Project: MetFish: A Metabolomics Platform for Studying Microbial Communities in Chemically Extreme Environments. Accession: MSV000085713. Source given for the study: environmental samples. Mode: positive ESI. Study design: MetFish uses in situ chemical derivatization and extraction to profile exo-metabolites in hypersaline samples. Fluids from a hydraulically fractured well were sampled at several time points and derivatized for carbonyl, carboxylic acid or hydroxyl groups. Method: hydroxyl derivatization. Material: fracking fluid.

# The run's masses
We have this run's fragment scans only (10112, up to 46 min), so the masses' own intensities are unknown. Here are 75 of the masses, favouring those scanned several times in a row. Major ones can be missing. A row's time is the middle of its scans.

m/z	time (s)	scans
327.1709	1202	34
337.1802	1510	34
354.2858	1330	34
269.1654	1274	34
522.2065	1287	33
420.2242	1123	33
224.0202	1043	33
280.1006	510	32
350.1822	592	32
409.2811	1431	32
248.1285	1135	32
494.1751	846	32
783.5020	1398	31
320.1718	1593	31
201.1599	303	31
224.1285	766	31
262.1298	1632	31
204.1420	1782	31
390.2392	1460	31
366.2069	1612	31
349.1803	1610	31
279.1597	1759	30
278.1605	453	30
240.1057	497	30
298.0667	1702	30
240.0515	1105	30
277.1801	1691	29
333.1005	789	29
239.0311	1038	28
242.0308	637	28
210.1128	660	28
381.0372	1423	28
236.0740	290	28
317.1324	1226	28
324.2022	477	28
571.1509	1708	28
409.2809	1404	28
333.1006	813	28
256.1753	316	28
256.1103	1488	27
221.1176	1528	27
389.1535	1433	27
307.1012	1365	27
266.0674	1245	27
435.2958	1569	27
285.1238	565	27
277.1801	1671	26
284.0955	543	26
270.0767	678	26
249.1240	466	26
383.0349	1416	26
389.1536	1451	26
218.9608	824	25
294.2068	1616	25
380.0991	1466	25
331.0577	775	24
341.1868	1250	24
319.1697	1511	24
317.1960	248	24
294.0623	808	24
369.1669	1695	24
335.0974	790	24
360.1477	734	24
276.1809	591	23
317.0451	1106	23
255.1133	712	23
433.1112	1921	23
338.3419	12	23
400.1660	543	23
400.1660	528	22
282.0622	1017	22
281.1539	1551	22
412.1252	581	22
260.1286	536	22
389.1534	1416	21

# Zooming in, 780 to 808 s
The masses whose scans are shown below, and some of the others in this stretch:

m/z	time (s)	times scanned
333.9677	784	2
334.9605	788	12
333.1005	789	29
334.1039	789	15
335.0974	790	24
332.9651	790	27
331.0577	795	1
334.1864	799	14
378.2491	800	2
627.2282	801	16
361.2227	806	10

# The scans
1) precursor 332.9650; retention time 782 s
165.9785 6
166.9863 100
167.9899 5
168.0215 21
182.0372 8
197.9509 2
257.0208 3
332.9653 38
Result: Possibly a dimer of the ion at 166.9863. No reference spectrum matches. Ranked ion formulas (unconfirmed): C7H8N2NaO8P2+ 0.08.

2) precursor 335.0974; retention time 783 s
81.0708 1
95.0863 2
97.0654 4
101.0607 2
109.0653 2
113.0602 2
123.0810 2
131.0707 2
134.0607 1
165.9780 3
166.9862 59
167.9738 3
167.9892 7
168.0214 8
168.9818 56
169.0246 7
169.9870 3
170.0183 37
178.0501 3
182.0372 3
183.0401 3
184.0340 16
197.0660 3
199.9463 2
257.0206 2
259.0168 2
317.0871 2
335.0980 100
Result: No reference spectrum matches. Ranked ion formulas (unconfirmed): C10H21N2NaO7P+ 0.22. Small ions: 97.0654 C6H9O+.

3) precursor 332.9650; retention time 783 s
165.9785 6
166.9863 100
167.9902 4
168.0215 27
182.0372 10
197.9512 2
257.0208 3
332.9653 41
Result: Possibly a dimer of the ion at 166.9863. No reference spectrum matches. Ranked ion formulas (unconfirmed): C7H8N2NaO8P2+ 0.08.

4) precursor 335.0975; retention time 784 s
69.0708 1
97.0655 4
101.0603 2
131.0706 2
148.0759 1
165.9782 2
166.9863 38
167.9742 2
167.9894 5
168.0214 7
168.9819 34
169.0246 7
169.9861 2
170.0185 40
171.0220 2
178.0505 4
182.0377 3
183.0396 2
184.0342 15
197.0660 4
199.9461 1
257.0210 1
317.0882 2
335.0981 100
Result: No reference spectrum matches. Ranked ion formulas (unconfirmed): C10H21N2NaO7P+ 0.21. Small ions: 97.0655 C6H9O+.

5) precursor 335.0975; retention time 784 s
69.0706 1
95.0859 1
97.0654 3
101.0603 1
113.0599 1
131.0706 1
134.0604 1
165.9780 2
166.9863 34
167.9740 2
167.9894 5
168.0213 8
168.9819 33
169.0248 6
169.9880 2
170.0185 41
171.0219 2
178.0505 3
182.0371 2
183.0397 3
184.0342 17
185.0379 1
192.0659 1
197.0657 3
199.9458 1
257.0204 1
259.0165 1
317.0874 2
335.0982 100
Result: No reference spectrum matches. No confident formula. Small ions: 169.0248 C6H5N2O4+, 97.0654 C6H9O+.

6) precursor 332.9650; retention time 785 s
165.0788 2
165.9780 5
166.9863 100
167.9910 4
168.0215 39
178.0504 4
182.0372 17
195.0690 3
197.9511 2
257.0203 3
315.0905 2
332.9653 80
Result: Possibly a dimer of the ion at 166.9863. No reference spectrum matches. Ranked ion formulas (unconfirmed): C7H8N2NaO8P2+ 0.15.

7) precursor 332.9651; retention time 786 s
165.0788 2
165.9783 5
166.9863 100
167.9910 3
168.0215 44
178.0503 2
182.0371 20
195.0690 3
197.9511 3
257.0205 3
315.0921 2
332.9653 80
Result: Possibly a dimer of the ion at 166.9863. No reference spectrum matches. Ranked ion formulas (unconfirmed): C7H8N2NaO8P2+ 0.16.

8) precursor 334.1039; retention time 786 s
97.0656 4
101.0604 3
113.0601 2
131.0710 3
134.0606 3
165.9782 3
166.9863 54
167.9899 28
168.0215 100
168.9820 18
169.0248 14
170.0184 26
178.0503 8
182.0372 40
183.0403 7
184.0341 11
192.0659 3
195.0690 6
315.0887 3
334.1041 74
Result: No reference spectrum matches. Ranked ion formulas (unconfirmed): C15H16N3O6+ 0.88. If right, neutral C15H15N3O6, [M+H]+.

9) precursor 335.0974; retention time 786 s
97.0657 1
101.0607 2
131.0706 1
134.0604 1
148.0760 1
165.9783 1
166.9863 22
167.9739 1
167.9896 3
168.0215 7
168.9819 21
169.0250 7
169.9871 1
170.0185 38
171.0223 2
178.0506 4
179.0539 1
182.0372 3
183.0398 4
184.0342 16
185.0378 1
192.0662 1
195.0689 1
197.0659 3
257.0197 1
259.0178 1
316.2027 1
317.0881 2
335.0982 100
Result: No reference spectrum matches. Ranked ion formulas (unconfirmed): C10H21N2NaO7P+ 0.18. Small ions: 169.0250 C6H5N2O4+.

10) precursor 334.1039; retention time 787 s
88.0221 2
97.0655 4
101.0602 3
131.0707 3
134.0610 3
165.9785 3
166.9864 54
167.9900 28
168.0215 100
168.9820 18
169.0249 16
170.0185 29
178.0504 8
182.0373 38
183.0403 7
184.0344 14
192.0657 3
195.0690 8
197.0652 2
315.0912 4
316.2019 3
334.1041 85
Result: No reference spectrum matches. Ranked ion formulas (unconfirmed): C15H16N3O6+ 0.83. If right, neutral C15H15N3O6, [M+H]+. Assuming C15H16N3O6+: fragment formulas: 178.0504 C9H8NO3+, 97.0655 C6H9O+.

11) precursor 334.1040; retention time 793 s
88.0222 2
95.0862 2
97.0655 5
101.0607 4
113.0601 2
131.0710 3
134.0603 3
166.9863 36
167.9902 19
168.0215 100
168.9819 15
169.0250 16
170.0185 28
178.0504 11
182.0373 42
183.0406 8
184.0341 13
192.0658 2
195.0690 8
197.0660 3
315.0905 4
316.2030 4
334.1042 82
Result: C15H16N3O6+ fits the precursor's mass; [M+H]+ of C15H15N3O6. Structure not assigned.
Peak formulas, by exact mass: 334.1042 = precursor; 178.0504 = C9H8NO3+; 97.0655 = C6H9O+

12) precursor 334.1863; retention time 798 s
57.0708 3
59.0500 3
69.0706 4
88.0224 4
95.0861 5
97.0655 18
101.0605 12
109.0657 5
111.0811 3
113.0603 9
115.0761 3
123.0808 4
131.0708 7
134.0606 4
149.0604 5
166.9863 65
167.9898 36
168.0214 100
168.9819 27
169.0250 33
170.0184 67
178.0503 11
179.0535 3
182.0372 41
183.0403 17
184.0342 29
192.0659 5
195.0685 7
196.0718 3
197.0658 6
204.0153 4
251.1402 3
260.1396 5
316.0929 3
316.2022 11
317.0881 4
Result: Tentative composition C15H28NO7+. The call may need more than this one scan.

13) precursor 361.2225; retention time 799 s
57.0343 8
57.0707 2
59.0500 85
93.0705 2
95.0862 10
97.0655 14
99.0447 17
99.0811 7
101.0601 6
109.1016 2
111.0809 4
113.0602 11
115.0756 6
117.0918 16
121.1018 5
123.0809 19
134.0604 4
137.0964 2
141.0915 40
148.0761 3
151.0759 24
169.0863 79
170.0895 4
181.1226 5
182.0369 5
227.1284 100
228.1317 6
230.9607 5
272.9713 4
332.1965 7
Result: Tentative composition C18H33O7+. Confidence 0.53.
Peak formulas, by exact mass: 227.1284 = C12H19O4+; 181.1226 = C11H17O2+; 169.0863 = C9H13O3+; 151.0759 = C9H11O2+; 141.0915 = C8H13O2+; 123.0809 = C8H11O+; 121.1018 = C9H13+; 117.0918 = C6H13O2+; 115.0756 = C6H11O2+; 113.0602 = C6H9O2+; 101.0601 = C5H9O2+; 99.0811 = C6H11O+; 99.0447 = C5H7O2+; 97.0655 = C6H9O+; 95.0862 = C7H11+; 59.0500 = C3H7O+; 57.0343 = C3H5O+

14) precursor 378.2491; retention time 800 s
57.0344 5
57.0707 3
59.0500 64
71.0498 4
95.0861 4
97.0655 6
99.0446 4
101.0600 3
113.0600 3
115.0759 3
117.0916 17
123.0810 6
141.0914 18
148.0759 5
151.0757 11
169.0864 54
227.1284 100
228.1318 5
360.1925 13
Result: Ion C18H36NO7+, likely [M+NH4]+ of C18H32O7; structure open. Confidence 0.75.
Peak formulas, by exact mass: 169.0864 = C9H13O3+; 151.0757 = C9H11O2+; 141.0914 = C8H13O2+; 123.0810 = C8H11O+; 117.0916 = C6H13O2+; 99.0446 = C5H7O2+; 97.0655 = C6H9O+; 95.0861 = C7H11+; 71.0498 = C4H7O+; 59.0500 = C3H7O+; 57.0344 = C3H5O+

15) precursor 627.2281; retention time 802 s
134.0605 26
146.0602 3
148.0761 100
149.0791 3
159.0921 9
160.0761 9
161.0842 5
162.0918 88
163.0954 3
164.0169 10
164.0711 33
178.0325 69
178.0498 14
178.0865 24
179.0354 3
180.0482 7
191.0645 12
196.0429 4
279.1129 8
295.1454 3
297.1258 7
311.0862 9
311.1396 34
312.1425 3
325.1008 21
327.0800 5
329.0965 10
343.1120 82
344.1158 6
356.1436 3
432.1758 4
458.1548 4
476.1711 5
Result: Ion C34H35N4O6S+, likely [M+H]+ of C34H34N4O6S; structure open. Confidence 0.82. Class: Benzene and substituted derivatives.
Peak formulas, by exact mass: 476.1711 = C31H26NO2S+; 325.1008 = C15H19NO5S+•; 311.1396 = C10H23N4O5S+; 279.1129 = C9H19N4O4S+; 191.0645 = C10H11N2S+; 180.0482 = C9H10NOS+; 178.0865 = C10H12NO2+; 178.0498 = C7H6N4O2+•; 178.0325 = C9H8NOS+; 164.0711 = C9H10NO2+; 164.0169 = C8H6NOS+; 162.0918 = C10H12NO+; 160.0761 = C10H10NO+; 159.0921 = C10H11N2+; 148.0761 = C9H10NO+; 134.0605 = C8H8NO+

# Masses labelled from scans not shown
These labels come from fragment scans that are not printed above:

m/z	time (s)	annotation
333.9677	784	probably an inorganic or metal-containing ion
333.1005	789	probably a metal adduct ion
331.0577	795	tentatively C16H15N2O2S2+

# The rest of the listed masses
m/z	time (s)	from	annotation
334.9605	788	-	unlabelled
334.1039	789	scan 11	probably C15H15N3O6 [M+H]+
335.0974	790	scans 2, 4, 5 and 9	unlabelled
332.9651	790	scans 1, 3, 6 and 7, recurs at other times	unlabelled (perhaps background, or a peak's tail)
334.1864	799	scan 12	tentatively C15H28NO7+
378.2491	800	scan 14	probably C18H32O7 [M+NH4]+
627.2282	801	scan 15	probably C34H34N4O6S [M+H]+
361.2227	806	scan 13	tentatively C18H33O7+